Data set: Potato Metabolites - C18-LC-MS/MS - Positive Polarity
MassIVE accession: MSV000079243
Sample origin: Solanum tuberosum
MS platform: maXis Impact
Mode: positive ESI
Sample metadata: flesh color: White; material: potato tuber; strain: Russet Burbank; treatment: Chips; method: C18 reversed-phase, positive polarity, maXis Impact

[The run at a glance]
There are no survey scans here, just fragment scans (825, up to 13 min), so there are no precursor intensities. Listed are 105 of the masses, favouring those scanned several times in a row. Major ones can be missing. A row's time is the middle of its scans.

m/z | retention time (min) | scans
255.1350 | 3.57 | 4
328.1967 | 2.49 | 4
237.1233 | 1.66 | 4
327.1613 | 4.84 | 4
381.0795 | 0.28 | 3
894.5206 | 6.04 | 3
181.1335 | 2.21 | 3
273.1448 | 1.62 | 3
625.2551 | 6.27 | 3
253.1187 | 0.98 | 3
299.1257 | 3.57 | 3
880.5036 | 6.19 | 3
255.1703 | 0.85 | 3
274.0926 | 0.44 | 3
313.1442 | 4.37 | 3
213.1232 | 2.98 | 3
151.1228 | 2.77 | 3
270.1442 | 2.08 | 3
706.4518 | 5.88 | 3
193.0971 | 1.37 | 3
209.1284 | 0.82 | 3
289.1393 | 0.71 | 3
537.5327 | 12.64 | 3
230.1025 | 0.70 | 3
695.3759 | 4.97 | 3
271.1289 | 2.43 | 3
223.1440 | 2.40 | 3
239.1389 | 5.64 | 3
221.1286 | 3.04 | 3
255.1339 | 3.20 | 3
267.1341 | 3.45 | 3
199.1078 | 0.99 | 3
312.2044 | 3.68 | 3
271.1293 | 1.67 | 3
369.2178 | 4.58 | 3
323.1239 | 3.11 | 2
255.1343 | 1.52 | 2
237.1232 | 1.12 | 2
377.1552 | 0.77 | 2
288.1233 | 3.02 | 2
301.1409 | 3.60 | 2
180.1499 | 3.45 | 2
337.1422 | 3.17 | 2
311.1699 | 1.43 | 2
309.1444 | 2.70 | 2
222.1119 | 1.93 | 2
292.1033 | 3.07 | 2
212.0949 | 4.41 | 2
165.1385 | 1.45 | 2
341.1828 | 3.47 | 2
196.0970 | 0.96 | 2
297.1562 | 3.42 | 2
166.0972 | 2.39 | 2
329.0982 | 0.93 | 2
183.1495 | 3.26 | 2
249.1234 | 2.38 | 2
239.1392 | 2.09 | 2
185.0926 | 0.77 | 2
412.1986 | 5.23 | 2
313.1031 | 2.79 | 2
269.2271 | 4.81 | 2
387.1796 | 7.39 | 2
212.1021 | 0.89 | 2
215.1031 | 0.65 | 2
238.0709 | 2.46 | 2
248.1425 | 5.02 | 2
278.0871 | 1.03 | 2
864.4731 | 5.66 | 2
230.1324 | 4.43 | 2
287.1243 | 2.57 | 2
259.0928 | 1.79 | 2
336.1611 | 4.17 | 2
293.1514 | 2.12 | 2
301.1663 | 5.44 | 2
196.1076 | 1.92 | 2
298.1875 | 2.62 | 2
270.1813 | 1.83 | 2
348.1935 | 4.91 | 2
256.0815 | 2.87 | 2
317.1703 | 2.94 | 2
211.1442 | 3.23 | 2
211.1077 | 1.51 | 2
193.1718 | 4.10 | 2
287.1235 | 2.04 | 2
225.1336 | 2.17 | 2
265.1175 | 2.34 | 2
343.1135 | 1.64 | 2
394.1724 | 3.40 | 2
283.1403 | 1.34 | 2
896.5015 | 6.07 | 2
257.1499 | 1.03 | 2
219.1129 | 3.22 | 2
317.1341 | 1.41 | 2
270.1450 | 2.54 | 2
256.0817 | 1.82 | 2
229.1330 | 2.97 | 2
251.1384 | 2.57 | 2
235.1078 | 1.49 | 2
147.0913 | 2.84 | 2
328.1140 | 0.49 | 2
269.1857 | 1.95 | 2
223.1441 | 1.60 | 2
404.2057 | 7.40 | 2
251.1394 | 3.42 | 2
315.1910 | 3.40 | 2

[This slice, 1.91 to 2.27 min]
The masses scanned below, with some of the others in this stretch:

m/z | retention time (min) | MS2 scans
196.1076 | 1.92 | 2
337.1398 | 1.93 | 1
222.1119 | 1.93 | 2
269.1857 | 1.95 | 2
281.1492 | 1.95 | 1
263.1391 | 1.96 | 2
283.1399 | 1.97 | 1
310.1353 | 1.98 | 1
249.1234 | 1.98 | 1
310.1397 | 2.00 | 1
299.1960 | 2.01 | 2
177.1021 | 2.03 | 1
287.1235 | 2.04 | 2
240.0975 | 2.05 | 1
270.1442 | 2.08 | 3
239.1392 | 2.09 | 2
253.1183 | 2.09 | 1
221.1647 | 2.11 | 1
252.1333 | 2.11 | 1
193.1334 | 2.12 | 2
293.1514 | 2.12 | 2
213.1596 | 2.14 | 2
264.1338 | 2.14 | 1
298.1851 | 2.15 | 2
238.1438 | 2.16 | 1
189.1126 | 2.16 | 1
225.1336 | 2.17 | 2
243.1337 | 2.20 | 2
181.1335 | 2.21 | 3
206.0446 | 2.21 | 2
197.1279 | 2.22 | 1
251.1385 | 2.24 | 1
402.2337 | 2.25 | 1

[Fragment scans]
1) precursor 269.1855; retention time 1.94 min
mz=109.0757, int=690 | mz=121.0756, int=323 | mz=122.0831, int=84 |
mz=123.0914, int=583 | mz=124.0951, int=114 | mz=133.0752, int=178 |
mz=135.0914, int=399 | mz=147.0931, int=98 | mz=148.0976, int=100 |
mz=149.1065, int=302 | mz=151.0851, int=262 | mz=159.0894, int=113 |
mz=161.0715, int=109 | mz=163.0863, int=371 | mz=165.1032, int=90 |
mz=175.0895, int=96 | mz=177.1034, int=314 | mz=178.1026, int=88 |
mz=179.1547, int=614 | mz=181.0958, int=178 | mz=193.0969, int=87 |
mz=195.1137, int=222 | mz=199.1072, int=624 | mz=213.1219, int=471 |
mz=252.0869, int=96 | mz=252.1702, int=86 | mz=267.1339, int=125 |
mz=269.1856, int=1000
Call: Losses from the precursor: C4H8 to 213.1219. Candidate ion formulas, none certain: C14H25N2O3+ 0.52. The first would be C14H24N2O3 as [M+H]+. If C14H25N2O3+: assigned ions: 213.1219 C10H17N2O3+, 199.1072 C9H15N2O3+, 195.1137 C10H15N2O2+, 181.0958 C9H13N2O2+, 179.1547 C11H19N2+, 165.1032 C9H13N2O+, 149.1065 C9H13N2+, 148.0976 C6H14NO3+, 133.0752 C8H9N2+, 123.0914 C7H11N2+, 121.0756 C7H9N2+, 109.0757 C6H9N2+. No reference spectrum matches.

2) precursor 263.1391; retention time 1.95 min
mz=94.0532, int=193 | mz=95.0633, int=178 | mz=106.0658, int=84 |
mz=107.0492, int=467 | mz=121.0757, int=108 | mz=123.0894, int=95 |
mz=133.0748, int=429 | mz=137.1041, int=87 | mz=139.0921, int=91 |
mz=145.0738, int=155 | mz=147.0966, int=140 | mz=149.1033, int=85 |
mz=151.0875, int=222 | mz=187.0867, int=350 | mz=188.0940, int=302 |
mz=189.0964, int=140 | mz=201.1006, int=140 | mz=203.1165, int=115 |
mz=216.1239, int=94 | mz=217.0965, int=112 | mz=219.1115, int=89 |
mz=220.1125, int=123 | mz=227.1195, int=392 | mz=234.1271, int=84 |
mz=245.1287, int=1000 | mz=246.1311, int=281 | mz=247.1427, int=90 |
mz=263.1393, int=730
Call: Best ion formula, uncertain: C14H19N2O3+. A better scan would help confirm this.
Peak assignments: 94.0532: C5H6N2+•; 106.0658: C7H8N+; 107.0492: C7H7O+; 121.0757: C7H9N2+; 133.0748: C8H9N2+; 151.0875: C8H11N2O+; 187.0867: C11H11N2O+; 188.0940: C11H12N2O+•; 201.1006: C12H13N2O+; 203.1165: C12H15N2O+; 217.0965: C12H13N2O2+; 219.1115: C12H15N2O2+; 245.1287: C14H17N2O2+; 263.1393: precursor

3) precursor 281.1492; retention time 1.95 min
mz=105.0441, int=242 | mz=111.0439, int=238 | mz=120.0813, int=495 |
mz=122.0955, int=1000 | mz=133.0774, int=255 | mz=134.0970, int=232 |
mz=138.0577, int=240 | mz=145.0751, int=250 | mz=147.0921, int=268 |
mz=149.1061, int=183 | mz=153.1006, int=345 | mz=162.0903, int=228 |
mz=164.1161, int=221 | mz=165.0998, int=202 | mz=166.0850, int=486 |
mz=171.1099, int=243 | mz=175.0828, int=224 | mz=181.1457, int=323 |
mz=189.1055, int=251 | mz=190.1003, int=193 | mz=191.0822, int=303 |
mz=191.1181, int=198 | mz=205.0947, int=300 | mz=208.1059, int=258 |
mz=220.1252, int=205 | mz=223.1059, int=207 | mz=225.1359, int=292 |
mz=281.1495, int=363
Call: Best ion formula, uncertain: C14H21N2O4+. Another ion of the same compound would help confirm this.
Peak assignments: 105.0441: C6H5N2+; 111.0439: C6H7O2+; 120.0813: C8H10N+; 122.0955: C8H12N+; 134.0970: C9H12N+; 145.0751: C9H9N2+; 149.1061: C9H13N2+; 162.0903: C10H12NO+; 166.0850: C9H12NO2+; 191.0822: C10H11N2O2+; 191.1181: C11H15N2O+; 223.1059: C11H15N2O3+; 225.1359: C12H19NO3+•; 281.1495: precursor

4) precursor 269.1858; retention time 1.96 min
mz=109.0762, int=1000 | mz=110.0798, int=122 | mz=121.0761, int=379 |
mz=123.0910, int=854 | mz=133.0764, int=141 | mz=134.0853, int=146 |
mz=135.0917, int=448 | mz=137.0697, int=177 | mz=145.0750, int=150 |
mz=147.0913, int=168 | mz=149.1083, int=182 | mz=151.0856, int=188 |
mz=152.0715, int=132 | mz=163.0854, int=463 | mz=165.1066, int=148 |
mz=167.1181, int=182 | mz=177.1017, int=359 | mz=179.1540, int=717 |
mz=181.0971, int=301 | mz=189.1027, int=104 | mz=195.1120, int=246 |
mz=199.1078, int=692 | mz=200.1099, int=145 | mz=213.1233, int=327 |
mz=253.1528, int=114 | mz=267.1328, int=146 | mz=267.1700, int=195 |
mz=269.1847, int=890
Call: Losses from the precursor: C4H8 to 213.1233. By mass alone: 152.0715 C8H10NO2+, 109.0762 C6H9N2+. Candidate ion formulas, none certain: C14H25N2O3+ 0.49. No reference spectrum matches.

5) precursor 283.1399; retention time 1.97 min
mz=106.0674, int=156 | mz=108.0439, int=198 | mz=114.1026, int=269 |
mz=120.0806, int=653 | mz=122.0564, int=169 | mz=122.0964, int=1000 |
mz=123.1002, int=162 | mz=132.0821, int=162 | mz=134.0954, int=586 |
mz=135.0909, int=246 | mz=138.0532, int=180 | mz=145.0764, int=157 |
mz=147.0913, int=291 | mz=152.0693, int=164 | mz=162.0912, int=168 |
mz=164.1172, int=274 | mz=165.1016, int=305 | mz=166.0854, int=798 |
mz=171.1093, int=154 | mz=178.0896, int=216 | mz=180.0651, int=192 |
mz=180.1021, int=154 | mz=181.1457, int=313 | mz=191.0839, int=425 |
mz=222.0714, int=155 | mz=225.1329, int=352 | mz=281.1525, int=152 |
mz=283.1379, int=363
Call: By mass alone: 122.0964 C8H12N+, 120.0806 C8H10N+. Candidate ion formulas, none certain: C12H19N4O4+ 0.15. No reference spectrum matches.

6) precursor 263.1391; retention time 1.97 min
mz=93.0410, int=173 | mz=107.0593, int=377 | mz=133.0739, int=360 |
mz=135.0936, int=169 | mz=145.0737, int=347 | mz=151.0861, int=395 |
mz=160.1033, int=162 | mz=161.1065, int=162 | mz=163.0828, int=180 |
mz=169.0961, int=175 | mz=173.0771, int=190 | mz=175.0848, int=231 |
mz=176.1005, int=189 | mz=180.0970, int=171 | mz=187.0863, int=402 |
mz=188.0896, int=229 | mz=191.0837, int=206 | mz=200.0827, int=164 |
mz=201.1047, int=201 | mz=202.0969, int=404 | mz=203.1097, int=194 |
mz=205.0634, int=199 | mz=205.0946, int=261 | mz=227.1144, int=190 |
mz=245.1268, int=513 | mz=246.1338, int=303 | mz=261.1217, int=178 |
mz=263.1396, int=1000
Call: Ion C14H19N2O3+, likely [M+H]+ of C14H18N2O3; structure open.

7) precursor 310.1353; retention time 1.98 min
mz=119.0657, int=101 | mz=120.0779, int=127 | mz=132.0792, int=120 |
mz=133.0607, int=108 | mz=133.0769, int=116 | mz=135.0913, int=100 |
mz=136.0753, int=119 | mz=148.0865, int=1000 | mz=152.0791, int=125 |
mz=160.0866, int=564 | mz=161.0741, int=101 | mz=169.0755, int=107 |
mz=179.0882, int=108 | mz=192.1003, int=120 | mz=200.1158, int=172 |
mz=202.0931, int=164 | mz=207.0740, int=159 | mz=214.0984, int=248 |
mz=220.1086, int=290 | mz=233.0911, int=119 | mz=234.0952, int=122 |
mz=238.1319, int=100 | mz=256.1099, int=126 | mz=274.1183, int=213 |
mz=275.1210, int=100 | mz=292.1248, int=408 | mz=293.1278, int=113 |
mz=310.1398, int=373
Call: Losses from the precursor: H2O to 292.1248. Formula: undetermined. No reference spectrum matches.

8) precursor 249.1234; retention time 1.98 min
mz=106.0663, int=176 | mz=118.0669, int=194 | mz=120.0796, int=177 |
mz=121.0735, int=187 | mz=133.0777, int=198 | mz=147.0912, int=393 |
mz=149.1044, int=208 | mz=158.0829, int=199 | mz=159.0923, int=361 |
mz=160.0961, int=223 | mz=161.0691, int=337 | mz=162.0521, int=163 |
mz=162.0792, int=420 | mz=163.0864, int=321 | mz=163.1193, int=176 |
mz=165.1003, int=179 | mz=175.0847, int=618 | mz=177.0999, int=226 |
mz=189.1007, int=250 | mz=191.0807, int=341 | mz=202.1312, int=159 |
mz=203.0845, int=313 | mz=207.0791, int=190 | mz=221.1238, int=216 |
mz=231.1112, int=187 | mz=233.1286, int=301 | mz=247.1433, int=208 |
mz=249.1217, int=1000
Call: Ion C13H17N2O3+, likely [M+H]+ of C13H16N2O3; structure open.

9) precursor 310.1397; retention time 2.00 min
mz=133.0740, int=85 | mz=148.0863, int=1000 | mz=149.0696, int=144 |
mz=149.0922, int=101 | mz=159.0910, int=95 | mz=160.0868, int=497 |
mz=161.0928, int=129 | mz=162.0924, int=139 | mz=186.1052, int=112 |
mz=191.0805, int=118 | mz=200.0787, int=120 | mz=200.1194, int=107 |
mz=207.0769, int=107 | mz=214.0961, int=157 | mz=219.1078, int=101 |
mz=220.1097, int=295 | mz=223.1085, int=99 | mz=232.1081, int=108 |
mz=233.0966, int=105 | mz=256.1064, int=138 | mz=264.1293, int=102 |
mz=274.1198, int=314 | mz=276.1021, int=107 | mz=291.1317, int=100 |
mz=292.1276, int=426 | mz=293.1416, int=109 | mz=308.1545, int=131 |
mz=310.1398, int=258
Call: Ion C14H20N3O5+, likely [M+H]+ of C14H19N3O5; structure open.
Peak assignments: 148.0863: C8H10N3+; 149.0696: C8H9N2O+; 159.0910: C10H11N2+; 160.0868: C9H10N3+; 186.1052: C13H14O+•; 191.0805: C10H11N2O2+; 200.0787: C8H12N2O4+•; 200.1194: C12H14N3+; 207.0769: C10H11N2O3+; 214.0961: C12H12N3O+; 220.1097: C13H16O3+•; 223.1085: C11H15N2O3+; 232.1081: C12H14N3O2+; 256.1064: C14H14N3O2+; 274.1198: C14H16N3O3+; 292.1276: C14H18N3O4+; 310.1398: precursor
Candidates for C14H19N3O5 [M+H]+, with the chance of each: Cn1cc2cc(NCC(=O)C(O)C(O)C(O)CO)ccc2n1 (in silico): 11%; other: 89%

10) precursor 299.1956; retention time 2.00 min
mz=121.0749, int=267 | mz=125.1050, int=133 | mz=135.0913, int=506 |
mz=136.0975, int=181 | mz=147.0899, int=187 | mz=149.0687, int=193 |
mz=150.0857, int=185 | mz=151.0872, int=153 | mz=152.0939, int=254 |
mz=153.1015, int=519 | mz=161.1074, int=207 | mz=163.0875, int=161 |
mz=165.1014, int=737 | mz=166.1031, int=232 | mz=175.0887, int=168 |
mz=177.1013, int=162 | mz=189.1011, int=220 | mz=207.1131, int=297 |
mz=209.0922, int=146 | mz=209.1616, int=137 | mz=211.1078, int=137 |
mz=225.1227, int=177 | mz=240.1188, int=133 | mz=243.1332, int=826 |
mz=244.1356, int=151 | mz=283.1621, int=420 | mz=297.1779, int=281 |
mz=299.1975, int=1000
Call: Losses from the precursor: C4H8 to 243.1332. Candidate ion formulas, none certain: C15H27N2O4+ 0.27. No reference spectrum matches.

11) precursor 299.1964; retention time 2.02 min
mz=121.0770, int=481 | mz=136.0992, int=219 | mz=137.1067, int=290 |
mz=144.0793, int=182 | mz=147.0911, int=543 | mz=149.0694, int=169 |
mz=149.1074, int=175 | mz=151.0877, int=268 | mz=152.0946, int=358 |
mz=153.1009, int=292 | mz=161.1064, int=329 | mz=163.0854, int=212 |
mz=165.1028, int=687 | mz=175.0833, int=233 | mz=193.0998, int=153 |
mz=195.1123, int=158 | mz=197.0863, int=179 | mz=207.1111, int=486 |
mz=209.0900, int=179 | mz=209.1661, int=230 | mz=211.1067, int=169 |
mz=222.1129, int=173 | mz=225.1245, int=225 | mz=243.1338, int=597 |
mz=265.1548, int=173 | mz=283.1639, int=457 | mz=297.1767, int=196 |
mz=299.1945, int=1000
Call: Best ion formula, uncertain: C15H27N2O4+.
Peak assignments: 121.0770: C7H9N2+; 136.0992: C8H12N2+•; 137.1067: C8H13N2+; 149.1074: C9H13N2+; 151.0877: C8H11N2O+; 152.0946: C8H12N2O+•; 153.1009: C8H13N2O+; 161.1064: C10H13N2+; 163.0854: C9H11N2O+; 165.1028: C9H13N2O+; 195.1123: C10H15N2O2+; 209.1661: C12H21N2O+; 211.1067: C10H15N2O3+; 222.1129: C12H16NO3+; 225.1245: C11H17N2O3+; 243.1338: C11H19N2O4+; 265.1548: C14H21N2O3+; 283.1639: C14H23N2O4+; 299.1945: precursor

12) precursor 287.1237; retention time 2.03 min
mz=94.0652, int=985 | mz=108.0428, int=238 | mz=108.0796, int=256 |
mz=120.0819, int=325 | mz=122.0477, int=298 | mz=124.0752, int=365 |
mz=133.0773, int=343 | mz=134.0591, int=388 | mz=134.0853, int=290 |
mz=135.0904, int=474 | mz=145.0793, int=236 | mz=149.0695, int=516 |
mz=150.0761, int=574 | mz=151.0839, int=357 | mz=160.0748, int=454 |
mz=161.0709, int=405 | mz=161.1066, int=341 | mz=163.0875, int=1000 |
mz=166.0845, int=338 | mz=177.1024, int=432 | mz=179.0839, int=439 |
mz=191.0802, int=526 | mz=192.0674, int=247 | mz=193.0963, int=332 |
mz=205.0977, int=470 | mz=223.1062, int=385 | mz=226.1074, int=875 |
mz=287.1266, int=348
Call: Best ion formula, uncertain: C12H19N2O6+.
Peak assignments: 94.0652: C6H8N+; 108.0796: C7H10N+; 120.0819: C8H10N+; 122.0477: C6H6N2O+•; 124.0752: C7H10NO+; 134.0591: C8H8NO+; 150.0761: C5H12NO4+; 160.0748: C10H10NO+; 161.0709: C9H9N2O+; 161.1066: C10H13N2+; 163.0875: C9H11N2O+; 177.1024: C10H13N2O+; 191.0802: C10H11N2O2+; 193.0963: C10H13N2O2+; 205.0977: C11H13N2O2+; 223.1062: C11H15N2O3+; 226.1074: C11H16NO4+; 287.1266: precursor

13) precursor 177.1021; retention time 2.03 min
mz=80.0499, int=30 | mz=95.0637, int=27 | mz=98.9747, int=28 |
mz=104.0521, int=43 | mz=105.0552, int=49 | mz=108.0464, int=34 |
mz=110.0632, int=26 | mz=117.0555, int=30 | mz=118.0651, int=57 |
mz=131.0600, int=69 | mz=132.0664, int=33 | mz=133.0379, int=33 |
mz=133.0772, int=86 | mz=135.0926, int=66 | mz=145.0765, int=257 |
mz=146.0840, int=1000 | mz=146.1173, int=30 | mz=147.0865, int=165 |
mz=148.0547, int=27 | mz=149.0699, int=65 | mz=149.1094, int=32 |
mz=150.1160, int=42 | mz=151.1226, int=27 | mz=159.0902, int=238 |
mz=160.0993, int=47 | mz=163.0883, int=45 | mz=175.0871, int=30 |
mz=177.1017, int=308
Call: Best ion formula, uncertain: C10H13N2O+. Another ion of the same compound would help confirm this.
Peak assignments: 118.0651: C8H8N+; 131.0600: C8H7N2+; 145.0765: C9H9N2+; 146.0840: C9H10N2+•; 149.0699: C8H9N2O+; 177.1017: precursor

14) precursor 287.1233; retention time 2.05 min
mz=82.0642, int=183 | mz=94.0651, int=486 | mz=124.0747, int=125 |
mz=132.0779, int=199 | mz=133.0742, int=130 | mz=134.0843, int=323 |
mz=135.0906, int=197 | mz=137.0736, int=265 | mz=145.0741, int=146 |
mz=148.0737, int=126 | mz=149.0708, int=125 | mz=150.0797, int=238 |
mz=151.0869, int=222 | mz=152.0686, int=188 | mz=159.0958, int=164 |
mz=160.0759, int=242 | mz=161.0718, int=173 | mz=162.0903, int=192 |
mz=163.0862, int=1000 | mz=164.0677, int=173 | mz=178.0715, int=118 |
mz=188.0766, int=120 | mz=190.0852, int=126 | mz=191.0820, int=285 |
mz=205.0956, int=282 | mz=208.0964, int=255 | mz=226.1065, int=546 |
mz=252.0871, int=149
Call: Best ion formula, uncertain: C12H19N2O6+. The call may need more than this one scan.
Peak assignments: 82.0642: C5H8N+; 94.0651: C6H8N+; 124.0747: C7H10NO+; 134.0843: C8H10N2+•; 149.0708: C8H9N2O+; 150.0797: C8H10N2O+•; 151.0869: C8H11N2O+; 160.0759: C10H10NO+; 161.0718: C9H9N2O+; 162.0903: C10H12NO+; 163.0862: C9H11N2O+; 178.0715: C6H12NO5+; 190.0852: C11H12NO2+; 191.0820: C10H11N2O2+; 205.0956: C11H13N2O2+; 208.0964: C11H14NO3+; 226.1065: C11H16NO4+; 252.0871: C12H14NO5+

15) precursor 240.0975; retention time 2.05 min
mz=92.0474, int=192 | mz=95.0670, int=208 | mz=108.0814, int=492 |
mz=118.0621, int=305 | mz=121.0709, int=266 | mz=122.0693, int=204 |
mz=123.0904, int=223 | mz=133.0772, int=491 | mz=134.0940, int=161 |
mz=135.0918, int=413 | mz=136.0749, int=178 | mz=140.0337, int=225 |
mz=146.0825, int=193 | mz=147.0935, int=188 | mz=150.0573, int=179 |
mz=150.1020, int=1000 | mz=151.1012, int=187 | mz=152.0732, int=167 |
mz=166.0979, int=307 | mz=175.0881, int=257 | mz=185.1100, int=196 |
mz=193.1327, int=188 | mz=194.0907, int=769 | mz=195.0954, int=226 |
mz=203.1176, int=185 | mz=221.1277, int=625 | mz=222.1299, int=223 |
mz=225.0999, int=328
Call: Best ion formula, uncertain: C10H14N3O4+.

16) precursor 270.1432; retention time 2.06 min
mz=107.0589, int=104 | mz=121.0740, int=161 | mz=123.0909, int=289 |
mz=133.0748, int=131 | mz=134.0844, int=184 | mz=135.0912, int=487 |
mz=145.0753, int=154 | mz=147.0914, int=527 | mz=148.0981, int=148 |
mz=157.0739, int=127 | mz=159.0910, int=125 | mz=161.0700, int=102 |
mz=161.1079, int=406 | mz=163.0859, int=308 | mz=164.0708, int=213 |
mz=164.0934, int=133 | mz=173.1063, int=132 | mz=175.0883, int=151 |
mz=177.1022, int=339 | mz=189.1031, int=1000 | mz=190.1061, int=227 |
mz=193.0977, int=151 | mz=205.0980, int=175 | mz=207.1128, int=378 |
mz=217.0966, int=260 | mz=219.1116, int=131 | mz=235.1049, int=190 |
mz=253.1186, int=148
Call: Best ion formula, uncertain: C12H20N3O4+.
Peak assignments: 123.0909: C7H11N2+; 133.0748: C8H9N2+; 134.0844: C8H10N2+•; 145.0753: C9H9N2+; 159.0910: C10H11N2+; 161.0700: C9H9N2O+; 161.1079: C10H13N2+; 163.0859: C9H11N2O+; 164.0708: C9H10NO2+; 164.0934: C9H12N2O+•; 173.1063: C11H13N2+; 177.1022: C10H13N2O+; 189.1031: C11H13N2O+; 193.0977: C10H13N2O2+; 205.0980: C11H13N2O2+; 207.1128: C11H15N2O2+; 217.0966: C12H13N2O2+; 253.1186: C12H17N2O4+

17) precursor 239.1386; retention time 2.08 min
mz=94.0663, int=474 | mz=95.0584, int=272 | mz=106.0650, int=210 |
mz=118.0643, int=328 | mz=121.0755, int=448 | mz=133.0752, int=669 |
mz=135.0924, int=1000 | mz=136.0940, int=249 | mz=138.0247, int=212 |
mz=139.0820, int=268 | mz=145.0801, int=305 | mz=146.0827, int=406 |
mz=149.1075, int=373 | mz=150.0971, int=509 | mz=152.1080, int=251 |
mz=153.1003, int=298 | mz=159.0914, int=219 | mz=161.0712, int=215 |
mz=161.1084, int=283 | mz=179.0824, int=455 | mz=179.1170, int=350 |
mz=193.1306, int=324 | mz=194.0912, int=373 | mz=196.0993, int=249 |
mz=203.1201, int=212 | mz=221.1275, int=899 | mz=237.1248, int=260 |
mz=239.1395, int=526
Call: Best ion formula, uncertain: C12H19N2O3+. Likely class: Benzene and substituted derivatives.
Peak assignments: 94.0663: C6H8N+; 106.0650: C7H8N+; 118.0643: C8H8N+; 121.0755: C7H9N2+; 133.0752: C8H9N2+; 146.0827: C9H10N2+•; 149.1075: C9H13N2+; 152.1080: C9H14NO+; 159.0914: C10H11N2+; 161.0712: C9H9N2O+; 161.1084: C10H13N2+; 179.0824: C9H11N2O2+; 179.1170: C10H15N2O+; 221.1275: C12H17N2O2+; 239.1395: precursor

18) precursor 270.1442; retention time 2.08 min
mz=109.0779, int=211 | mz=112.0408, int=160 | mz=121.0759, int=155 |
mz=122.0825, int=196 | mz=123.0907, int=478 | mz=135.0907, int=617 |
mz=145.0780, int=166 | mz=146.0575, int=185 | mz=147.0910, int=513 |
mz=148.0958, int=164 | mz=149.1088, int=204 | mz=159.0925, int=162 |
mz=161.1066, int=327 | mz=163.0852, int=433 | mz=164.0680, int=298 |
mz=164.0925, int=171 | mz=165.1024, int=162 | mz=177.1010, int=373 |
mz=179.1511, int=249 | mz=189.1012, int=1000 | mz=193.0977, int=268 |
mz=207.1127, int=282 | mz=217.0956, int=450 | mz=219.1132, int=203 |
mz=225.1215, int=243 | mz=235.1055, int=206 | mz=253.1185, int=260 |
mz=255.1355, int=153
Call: Best ion formula, uncertain: C12H20N3O4+.
Peak assignments: 121.0759: C7H9N2+; 122.0825: C7H10N2+•; 123.0907: C7H11N2+; 159.0925: C10H11N2+; 161.1066: C10H13N2+; 163.0852: C9H11N2O+; 164.0925: C6H14NO4+; 165.1024: C9H13N2O+; 177.1010: C10H13N2O+; 189.1012: C11H13N2O+; 193.0977: C10H13N2O2+; 207.1127: C11H15N2O2+; 217.0956: C12H13N2O2+; 225.1215: C11H17N2O3+; 253.1185: C12H17N2O4+

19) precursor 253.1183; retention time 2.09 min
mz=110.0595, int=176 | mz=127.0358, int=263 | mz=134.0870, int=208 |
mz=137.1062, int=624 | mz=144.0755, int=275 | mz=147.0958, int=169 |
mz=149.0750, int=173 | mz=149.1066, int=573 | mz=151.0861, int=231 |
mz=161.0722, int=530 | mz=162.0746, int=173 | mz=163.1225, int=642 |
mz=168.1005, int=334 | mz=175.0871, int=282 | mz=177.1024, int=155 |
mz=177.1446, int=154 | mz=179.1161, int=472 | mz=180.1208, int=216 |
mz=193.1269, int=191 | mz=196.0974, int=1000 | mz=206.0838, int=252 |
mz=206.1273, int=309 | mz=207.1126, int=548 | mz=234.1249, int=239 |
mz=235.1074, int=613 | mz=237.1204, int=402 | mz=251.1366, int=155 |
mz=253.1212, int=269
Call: Ion C12H17N2O4+, likely [M+H]+ of C12H16N2O4; structure open.
Peak assignments: 110.0595: C6H8NO+; 137.1062: C8H13N2+; 149.1066: C9H13N2+; 151.0861: C8H11N2O+; 163.1225: C10H15N2+; 168.1005: C9H14NO2+; 175.0871: C10H11N2O+; 177.1024: C10H13N2O+; 196.0974: C10H14NO3+; 207.1126: C11H15N2O2+; 235.1074: C12H15N2O3+
Candidates for C12H16N2O4 [M+H]+, with the chance of each: 3-ethyl-2,5-pyrazinedipropanoic acid, CCc1nc(CCC(=O)O)cnc1CCC(=O)O: 13%; other: 87%

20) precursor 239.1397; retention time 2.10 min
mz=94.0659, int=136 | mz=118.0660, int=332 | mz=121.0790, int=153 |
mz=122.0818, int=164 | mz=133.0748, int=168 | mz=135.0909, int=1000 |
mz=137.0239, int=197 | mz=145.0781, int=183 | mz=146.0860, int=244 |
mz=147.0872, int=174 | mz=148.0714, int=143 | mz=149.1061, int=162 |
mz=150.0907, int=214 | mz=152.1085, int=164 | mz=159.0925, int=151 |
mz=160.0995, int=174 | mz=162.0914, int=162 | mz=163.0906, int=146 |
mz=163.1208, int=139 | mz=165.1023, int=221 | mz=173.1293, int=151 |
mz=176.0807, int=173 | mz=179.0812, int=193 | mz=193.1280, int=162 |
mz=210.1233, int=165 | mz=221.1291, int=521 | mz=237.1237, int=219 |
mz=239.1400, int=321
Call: Ion C12H19N2O3+, likely [M+H]+ of C12H18N2O3; structure open. A better scan would help confirm this.
Peak assignments: 94.0659: C6H8N+; 118.0660: C8H8N+; 122.0818: C4H12NO3+; 133.0748: C8H9N2+; 137.0239: C7H5O3+; 149.1061: C9H13N2+; 150.0907: C9H12NO+; 159.0925: C10H11N2+; 160.0995: C10H12N2+•; 162.0914: C10H12NO+; 165.1023: C9H13N2O+; 173.1293: C8H17N2O2+; 179.0812: C9H11N2O2+; 221.1291: C12H17N2O2+; 239.1400: precursor
Candidates for C12H18N2O3 [M+H]+, with the chance of each: N-[3-[bis(2-hydroxyethyl)amino]phenyl]acetamide, CC(=O)Nc1cccc(N(CCO)CCO)c1: 28%; other: 72%

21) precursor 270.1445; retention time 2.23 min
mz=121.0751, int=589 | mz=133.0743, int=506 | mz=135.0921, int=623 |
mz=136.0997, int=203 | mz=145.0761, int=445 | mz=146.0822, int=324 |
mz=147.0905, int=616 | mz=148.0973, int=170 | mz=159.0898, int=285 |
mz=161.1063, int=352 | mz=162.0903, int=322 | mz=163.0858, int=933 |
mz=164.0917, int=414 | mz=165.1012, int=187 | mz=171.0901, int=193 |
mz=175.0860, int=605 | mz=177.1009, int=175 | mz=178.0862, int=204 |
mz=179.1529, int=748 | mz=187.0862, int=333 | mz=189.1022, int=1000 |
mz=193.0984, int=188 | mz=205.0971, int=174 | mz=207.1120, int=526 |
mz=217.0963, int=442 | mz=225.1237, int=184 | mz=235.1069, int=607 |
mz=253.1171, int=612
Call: Elutes with scan 19, and the two masses fit one molecule, C12H16N2O4, as [M+H]+ there and [M+NH4]+ here. The ion is then C12H20N3O4+.
Peak assignments: 121.0751: C7H9N2+; 136.0997: C8H12N2+•; 145.0761: C9H9N2+; 146.0822: C6H12NO3+; 148.0973: C6H14NO3+; 161.1063: C10H13N2+; 162.0903: C10H12NO+; 163.0858: C9H11N2O+; 165.1012: C9H13N2O+; 175.0860: C10H11N2O+; 177.1009: C10H13N2O+; 178.0862: C10H12NO2+; 179.1529: C11H19N2+; 187.0862: C11H11N2O+; 189.1022: C11H13N2O+; 193.0984: C10H13N2O2+; 205.0971: C11H13N2O2+; 207.1120: C11H15N2O2+; 217.0963: C12H13N2O2+; 225.1237: C11H17N2O3+; 235.1069: C12H15N2O3+; 253.1171: C12H17N2O4+

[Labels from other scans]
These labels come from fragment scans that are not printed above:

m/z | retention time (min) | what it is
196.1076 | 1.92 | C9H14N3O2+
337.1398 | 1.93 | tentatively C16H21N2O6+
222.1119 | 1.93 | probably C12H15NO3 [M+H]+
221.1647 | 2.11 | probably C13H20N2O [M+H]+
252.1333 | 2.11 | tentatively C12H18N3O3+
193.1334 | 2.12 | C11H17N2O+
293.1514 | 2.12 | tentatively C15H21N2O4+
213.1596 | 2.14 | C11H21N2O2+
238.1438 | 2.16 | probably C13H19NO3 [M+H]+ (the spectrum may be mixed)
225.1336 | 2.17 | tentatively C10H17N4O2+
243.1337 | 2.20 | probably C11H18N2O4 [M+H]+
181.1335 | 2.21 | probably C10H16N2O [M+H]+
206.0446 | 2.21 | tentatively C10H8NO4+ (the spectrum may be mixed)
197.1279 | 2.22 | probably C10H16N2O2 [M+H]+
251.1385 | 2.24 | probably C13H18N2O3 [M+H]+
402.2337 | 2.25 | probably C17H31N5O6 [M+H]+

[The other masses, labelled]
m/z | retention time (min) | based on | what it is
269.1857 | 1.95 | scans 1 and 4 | unassigned
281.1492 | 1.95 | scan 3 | tentatively C14H21N2O4+
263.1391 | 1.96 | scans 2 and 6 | probably C14H18N2O3 [M+H]+
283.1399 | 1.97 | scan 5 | unassigned
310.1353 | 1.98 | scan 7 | unassigned
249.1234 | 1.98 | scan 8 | probably C13H16N2O3 [M+H]+
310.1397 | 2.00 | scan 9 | probably C14H19N3O5 [M+H]+
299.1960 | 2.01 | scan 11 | tentatively C15H27N2O4+
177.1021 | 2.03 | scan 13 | tentatively C10H13N2O+
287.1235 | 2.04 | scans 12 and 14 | tentatively C12H19N2O6+
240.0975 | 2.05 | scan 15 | tentatively C10H14N3O4+
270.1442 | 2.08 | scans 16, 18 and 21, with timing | probably [M+NH4]+ of the molecule that gives 253.1183 (C12H16N2O4)
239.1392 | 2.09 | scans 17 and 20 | probably C12H18N2O3 [M+H]+
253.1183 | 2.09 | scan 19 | probably C12H16N2O4 [M+H]+
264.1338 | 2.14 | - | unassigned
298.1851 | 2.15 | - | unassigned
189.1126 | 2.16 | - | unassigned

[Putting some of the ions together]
- At 2.09 min, 2 masses probably come from one molecule, C12H16N2O4: 253.1183 [M+H]+ and 270.1442 [M+NH4]+.